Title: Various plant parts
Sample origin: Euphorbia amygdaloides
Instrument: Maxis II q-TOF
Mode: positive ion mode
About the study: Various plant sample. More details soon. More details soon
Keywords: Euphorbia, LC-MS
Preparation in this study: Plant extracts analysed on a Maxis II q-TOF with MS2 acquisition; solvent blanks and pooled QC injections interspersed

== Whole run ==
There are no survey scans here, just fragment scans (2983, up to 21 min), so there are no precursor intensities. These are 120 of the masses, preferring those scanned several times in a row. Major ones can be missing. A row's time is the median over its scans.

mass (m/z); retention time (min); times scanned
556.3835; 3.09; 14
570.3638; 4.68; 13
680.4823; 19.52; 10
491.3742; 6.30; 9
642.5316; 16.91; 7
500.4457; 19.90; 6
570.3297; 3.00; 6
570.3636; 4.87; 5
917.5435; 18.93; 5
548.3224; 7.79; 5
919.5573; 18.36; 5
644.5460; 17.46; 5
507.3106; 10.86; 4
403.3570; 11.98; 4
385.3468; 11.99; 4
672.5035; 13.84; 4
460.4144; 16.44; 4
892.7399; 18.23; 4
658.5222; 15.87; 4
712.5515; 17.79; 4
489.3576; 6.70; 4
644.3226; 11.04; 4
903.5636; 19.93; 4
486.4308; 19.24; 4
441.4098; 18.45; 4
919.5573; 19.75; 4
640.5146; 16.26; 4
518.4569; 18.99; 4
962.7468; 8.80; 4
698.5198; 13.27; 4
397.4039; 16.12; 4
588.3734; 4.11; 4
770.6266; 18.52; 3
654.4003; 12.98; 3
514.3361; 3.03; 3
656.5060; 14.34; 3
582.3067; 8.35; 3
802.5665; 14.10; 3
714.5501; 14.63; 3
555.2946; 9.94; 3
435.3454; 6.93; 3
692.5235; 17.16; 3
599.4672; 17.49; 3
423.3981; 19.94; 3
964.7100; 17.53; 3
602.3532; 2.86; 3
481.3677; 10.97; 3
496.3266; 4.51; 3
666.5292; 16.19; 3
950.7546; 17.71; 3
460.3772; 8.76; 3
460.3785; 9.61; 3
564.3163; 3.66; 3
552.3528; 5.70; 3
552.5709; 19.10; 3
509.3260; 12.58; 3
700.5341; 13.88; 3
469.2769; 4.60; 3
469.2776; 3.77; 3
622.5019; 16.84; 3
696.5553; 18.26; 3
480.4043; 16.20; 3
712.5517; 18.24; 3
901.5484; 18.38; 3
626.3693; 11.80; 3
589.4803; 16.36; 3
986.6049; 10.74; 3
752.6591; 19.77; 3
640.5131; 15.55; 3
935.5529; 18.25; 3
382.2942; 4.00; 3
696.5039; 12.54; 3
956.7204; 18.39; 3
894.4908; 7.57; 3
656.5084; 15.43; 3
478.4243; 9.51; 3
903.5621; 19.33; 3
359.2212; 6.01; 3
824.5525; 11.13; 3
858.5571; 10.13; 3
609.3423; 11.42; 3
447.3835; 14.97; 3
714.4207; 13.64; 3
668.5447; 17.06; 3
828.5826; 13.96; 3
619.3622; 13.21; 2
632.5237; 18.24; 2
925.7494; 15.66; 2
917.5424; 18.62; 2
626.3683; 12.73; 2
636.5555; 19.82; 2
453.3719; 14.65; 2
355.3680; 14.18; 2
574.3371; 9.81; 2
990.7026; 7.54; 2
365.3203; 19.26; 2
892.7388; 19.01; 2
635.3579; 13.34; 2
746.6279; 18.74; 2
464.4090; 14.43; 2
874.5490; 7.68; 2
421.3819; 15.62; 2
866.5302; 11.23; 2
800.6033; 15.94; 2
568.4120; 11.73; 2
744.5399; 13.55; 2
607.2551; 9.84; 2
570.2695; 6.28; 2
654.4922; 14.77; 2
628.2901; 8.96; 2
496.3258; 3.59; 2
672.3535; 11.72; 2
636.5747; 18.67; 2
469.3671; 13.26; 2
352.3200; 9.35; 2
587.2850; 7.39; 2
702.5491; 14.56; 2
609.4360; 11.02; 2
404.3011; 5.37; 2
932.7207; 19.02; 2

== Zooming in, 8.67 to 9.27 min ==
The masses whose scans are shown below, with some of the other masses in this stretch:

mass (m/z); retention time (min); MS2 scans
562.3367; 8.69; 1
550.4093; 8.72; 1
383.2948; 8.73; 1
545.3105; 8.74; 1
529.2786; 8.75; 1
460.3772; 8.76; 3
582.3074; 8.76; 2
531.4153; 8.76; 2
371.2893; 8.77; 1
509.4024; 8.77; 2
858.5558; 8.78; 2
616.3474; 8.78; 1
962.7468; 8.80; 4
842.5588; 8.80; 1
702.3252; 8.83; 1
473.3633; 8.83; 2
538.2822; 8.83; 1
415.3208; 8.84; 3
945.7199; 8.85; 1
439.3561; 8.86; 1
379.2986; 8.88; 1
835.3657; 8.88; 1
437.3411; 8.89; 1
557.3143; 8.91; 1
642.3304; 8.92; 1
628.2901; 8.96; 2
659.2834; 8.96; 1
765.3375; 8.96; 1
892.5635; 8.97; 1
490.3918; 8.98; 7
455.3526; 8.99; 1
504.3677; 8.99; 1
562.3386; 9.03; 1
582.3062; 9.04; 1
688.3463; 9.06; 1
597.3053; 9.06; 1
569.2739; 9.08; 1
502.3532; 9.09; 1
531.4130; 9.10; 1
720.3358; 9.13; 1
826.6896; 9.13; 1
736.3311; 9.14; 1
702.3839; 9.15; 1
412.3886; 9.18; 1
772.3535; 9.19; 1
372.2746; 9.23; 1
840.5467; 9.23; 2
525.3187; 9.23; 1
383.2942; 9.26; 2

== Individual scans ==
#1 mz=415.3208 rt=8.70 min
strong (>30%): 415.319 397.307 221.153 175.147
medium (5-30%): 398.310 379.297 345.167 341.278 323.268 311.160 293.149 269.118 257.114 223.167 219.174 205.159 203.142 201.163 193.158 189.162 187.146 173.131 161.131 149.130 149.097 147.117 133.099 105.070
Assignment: Likely formula C27H42O3 ([M+H]+, ion C27H43O3+).
Peak formulas, by exact mass:
m/z 415.319 precursor
m/z 397.307 C27H41O2+ loss of H2O
m/z 379.297 C27H39O+ loss of 2 H2O
m/z 221.153 C14H21O2+
m/z 203.142 C14H19O+
m/z 201.163 C15H21+
m/z 193.158 C13H21O+
m/z 189.162 C14H21+
m/z 187.146 C14H19+
m/z 175.147 C13H19+
m/z 173.131 C13H17+
m/z 147.117 C11H15+
m/z 105.070 C8H9+

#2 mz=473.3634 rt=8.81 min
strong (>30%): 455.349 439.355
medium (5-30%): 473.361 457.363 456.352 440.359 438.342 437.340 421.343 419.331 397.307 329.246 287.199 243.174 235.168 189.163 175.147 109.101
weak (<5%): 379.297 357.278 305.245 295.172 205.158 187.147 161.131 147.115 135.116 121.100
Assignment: The ion is C30H49O4+.

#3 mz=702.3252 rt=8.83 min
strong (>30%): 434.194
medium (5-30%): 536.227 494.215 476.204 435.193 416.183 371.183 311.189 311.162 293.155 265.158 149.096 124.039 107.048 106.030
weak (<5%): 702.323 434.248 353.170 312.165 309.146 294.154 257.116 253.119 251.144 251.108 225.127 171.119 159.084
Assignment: Fragments with one fitting formula: 149.096 C10H13O+, 124.039 C6H6NO2+. Ranked ion formulas (unconfirmed): C32H52N3O12S+, score 0.14.

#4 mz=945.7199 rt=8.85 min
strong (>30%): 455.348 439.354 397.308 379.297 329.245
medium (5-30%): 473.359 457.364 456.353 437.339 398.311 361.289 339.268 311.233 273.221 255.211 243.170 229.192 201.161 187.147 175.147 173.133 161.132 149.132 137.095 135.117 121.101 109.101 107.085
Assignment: Fragments with one fitting formula: 149.132 C11H17+, 137.095 C9H13O+, 135.117 C10H15+, 109.101 C8H13+, 107.085 C8H11+.

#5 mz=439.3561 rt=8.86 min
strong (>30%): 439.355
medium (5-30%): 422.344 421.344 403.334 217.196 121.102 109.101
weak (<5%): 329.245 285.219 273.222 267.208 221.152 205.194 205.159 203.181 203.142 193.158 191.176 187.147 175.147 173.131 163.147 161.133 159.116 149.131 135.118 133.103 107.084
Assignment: The ion is C30H47O2+. Class: Prenol lipids.
Peak formulas, by exact mass:
m/z 439.355 precursor
m/z 421.344 C30H45O+ loss of H2O
m/z 403.334 C30H43+ loss of 2 H2O
m/z 329.245 C22H33O2+
m/z 285.219 C20H29O+
m/z 267.208 C20H27+
m/z 221.152 C14H21O2+
m/z 205.194 C15H25+
m/z 203.142 C14H19O+
m/z 193.158 C13H21O+
m/z 187.147 C14H19+
m/z 175.147 C13H19+
m/z 173.131 C13H17+
m/z 163.147 C12H19+
m/z 159.116 C12H15+
m/z 149.131 C11H17+
m/z 109.101 C8H13+

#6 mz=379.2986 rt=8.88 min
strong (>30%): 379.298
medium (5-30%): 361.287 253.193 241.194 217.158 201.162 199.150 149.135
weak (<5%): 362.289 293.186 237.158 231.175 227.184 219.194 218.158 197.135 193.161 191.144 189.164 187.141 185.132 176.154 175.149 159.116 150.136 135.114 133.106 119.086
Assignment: Ion formula probably C27H39O+.

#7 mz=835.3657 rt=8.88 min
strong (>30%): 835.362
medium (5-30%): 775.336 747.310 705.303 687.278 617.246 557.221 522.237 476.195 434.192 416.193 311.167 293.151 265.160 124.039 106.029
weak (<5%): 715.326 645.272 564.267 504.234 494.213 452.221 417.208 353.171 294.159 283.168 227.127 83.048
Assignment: Fragments with one fitting formula: 124.039 C6H6NO2+.

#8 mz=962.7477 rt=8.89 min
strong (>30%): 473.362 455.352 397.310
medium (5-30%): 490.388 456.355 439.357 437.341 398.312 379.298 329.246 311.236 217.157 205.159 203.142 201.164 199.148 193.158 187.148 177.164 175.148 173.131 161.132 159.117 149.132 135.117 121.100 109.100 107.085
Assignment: Fragments with one fitting formula: 173.131 C13H17+, 149.132 C11H17+, 135.117 C10H15+, 109.100 C8H13+, 107.085 C8H11+.

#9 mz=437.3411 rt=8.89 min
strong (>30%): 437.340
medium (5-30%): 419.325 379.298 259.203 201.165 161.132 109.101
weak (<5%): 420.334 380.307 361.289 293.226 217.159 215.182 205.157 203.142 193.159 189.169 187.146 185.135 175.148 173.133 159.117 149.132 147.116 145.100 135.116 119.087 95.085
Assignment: The ion is C30H45O2+.
Peak formulas, by exact mass:
m/z 437.340 precursor
m/z 380.307 C27H40O+•
m/z 379.298 C27H39O+ loss of C3H6O
m/z 293.226 C22H29+
m/z 259.203 C18H27O+
m/z 205.157 C14H21O+
m/z 203.142 C14H19O+
m/z 175.148 C13H19+
m/z 149.132 C11H17+
m/z 147.116 C11H15+
m/z 145.100 C11H13+
m/z 135.116 C10H15+
m/z 109.101 C8H13+
m/z 95.085 C7H11+

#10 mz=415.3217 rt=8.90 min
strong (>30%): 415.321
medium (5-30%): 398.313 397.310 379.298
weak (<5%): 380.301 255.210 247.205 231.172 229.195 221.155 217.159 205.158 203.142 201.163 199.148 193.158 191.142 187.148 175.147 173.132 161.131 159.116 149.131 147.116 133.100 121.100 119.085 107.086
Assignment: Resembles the [M+H]+ spectrum of 9-acetyl-17-hydroxy-10,14-dimethyl-20-oxahexacyclo[11.9.0.0<2,10>.0<4,9>.0<14, 19>.0<19,21>]docosane (CC(=O)C12CCCCC1CC1C3CC4OC45CC(O)CCC5(C)C3CCC12C, m/z 387.2894); the precursor differs by +C2H4. Ion C27H43O3+, neutral C27H42O3. The scaffold is a hypothesis.
Peak formulas, by exact mass:
m/z 415.321 precursor
m/z 397.310 C27H41O2+ loss of H2O
m/z 379.298 C27H39O+ loss of 2 H2O
m/z 255.210 C19H27+
m/z 231.172 C16H23O+
m/z 229.195 C17H25+
m/z 205.158 C14H21O+
m/z 203.142 C14H19O+
m/z 201.163 C15H21+
m/z 199.148 C15H19+
m/z 193.158 C13H21O+
m/z 191.142 C13H19O+
m/z 175.147 C13H19+
m/z 173.132 C13H17+
m/z 159.116 C12H15+
m/z 149.131 C11H17+
m/z 147.116 C11H15+
m/z 119.085 C9H11+
m/z 107.086 C8H11+

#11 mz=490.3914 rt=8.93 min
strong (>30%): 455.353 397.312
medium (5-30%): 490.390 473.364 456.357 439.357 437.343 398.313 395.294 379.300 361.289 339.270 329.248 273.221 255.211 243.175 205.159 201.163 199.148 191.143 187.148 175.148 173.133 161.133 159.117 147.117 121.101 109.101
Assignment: Neutral losses: NH3 to 473.364, H2O + NH3 to 455.353. Ranked ion formulas (unconfirmed): C27H56NO4S+, score 0.61. Assuming C27H56NO4S+: fragment formulas: 473.364 C27H53O4S+, 455.353 C27H51O3S+, 437.343 C27H49O2S+, 397.312 C24H45O2S+, 395.294 C24H43O2S+, 379.300 C24H43OS+, 361.289 C24H41S+, 329.248 C19H37O2S+, 201.163 C15H21+, 191.143 C13H19O+, 147.117 C11H15+, 109.101 C8H13+.

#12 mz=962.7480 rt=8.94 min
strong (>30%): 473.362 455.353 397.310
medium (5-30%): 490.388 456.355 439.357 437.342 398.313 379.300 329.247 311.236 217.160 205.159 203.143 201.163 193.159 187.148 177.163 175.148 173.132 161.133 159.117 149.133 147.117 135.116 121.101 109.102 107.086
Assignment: Fragments with one fitting formula: 173.132 C13H17+, 135.116 C10H15+, 107.086 C8H11+.

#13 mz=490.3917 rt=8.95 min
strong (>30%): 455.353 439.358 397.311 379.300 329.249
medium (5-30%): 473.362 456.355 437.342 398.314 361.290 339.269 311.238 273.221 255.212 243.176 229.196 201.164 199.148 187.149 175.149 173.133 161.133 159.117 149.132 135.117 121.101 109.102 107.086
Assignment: Neutral losses: NH3 to 473.362, H2O + NH3 to 455.353. Ranked ion formulas (unconfirmed): C27H56NO4S+, score 0.59. Assuming C27H56NO4S+: assigned ions: 473.362 C27H53O4S+, 455.353 C27H51O3S+, 437.342 C27H49O2S+, 397.311 C24H45O2S+, 379.300 C24H43OS+, 361.290 C24H41S+, 329.249 C19H37O2S+, 255.212 C16H31S+, 243.176 C14H27OS+, 229.196 C14H29S+, 149.132 C11H17+, 109.102 C8H13+, 107.086 C8H11+.

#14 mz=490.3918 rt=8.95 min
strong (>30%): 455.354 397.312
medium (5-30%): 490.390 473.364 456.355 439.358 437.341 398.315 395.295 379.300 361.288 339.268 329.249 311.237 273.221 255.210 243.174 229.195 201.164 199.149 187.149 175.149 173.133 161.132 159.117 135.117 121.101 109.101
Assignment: Neutral losses: NH3 to 473.364, H2O + NH3 to 455.354. Ranked ion formulas (unconfirmed): C27H56NO4S+, score 0.62. Assuming C27H56NO4S+: fragment formulas: 473.364 C27H53O4S+, 455.354 C27H51O3S+, 437.341 C27H49O2S+, 397.312 C24H45O2S+, 395.295 C24H43O2S+, 379.300 C24H43OS+, 329.249 C19H37O2S+, 255.210 C19H27+, 109.101 C8H13+.

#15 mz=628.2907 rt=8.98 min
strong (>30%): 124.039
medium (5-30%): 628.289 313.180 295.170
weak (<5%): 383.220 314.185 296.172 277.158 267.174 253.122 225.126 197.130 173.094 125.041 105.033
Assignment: Fragments with one fitting formula: 124.039 C6H6NO2+. Ranked ion formulas (unconfirmed): C32H47NNaO8S+, score 0.17.

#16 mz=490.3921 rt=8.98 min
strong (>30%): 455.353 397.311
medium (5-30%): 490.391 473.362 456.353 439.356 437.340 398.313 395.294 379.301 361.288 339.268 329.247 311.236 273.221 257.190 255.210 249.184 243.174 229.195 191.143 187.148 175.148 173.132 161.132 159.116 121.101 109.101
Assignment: Neutral losses: H2O + NH3 to 455.353. Fragments with one fitting formula: 173.132 C13H17+, 159.116 C12H15+, 109.101 C8H13+. Ranked ion formulas (unconfirmed): C27H56NO4S+, score 0.50.

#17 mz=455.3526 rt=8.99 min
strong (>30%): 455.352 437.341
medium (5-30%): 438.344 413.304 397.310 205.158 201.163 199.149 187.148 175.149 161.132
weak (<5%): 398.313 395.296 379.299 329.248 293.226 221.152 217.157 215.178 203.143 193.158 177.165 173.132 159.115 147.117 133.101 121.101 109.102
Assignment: Neutral losses: H2O to 437.341, C3H6 to 413.304. Fragments with one fitting formula: 147.117 C11H15+.

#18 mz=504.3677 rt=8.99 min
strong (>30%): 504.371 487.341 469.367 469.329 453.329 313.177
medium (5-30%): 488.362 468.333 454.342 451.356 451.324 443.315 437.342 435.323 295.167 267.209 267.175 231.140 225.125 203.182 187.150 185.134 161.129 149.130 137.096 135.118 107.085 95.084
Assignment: The ion is C30H50NO5+.

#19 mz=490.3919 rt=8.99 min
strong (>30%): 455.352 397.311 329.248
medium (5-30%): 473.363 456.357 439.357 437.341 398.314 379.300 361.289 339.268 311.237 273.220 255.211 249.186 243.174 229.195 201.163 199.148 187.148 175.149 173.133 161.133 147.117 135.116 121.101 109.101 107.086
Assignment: Neutral losses: NH3 to 473.363, H2O + NH3 to 455.352. Ranked ion formulas (unconfirmed): C27H56NO4S+, score 0.57. Assuming C27H56NO4S+: assigned ions: 473.363 C27H53O4S+, 455.352 C27H51O3S+, 437.341 C27H49O2S+, 397.311 C24H45O2S+, 379.300 C24H43OS+, 361.289 C24H41S+, 329.248 C19H37O2S+, 243.174 C17H23O+, 201.163 C15H21+, 187.148 C14H19+, 147.117 C11H15+, 135.116 C10H15+, 109.101 C8H13+, 107.086 C8H11+.

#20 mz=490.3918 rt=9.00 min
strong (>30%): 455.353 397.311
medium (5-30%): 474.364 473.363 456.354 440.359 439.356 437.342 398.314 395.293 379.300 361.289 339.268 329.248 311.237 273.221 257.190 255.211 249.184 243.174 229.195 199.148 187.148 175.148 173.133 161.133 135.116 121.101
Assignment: Neutral losses: NH3 to 473.363, H2O + NH3 to 455.353. Ranked ion formulas (unconfirmed): C27H56NO4S+, score 0.64. Assuming C27H56NO4S+: assigned ions: 473.363 C27H53O4S+, 455.353 C27H51O3S+, 437.342 C27H49O2S+, 397.311 C24H45O2S+, 379.300 C24H43OS+, 361.289 C24H41S+, 329.248 C19H37O2S+, 255.211 C19H27+, 249.184 C16H25O2+, 243.174 C17H23O+, 229.195 C17H25+, 175.148 C13H19+, 135.116 C10H15+.

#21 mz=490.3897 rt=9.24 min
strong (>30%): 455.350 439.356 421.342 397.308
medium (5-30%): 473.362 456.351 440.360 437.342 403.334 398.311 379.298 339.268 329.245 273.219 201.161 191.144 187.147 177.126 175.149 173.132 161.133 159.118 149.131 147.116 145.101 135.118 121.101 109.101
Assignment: Ion formula probably C30H52NO4+.

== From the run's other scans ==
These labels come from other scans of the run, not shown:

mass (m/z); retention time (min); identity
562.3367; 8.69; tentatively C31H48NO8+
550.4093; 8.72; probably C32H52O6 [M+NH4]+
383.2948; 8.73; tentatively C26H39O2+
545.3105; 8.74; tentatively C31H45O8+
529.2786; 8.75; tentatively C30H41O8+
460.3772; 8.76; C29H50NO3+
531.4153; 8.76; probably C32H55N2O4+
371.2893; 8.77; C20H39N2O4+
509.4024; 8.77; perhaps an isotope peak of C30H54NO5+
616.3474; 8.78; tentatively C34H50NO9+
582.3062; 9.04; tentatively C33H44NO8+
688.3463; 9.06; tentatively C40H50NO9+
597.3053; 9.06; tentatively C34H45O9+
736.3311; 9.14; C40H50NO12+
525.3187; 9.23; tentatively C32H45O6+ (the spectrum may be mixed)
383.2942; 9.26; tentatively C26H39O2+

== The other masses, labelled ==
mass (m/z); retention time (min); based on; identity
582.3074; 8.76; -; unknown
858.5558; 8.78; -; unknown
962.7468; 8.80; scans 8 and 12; unknown
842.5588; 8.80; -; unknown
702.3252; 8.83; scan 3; unknown
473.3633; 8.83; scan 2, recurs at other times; probably C30H49O4+ (perhaps background, or a peak's tail)
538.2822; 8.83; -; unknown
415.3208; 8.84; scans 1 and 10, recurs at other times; probably C27H42O3 [M+H]+ (perhaps background, or a peak's tail)
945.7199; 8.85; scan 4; unknown
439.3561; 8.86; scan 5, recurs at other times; C30H47O2+ (perhaps background, or a peak's tail)
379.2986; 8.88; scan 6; tentatively C27H39O+
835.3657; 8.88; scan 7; unknown
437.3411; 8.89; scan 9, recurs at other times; C30H45O2+ (perhaps background, or a peak's tail)
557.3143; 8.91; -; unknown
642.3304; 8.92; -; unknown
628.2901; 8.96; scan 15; unknown
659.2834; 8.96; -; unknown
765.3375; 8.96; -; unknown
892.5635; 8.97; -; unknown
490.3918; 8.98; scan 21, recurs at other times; tentatively C30H52NO4+ (perhaps background, or a peak's tail)
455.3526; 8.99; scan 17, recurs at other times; unknown (perhaps background, or a peak's tail)
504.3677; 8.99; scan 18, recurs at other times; probably C30H50NO5+ (perhaps background, or a peak's tail)
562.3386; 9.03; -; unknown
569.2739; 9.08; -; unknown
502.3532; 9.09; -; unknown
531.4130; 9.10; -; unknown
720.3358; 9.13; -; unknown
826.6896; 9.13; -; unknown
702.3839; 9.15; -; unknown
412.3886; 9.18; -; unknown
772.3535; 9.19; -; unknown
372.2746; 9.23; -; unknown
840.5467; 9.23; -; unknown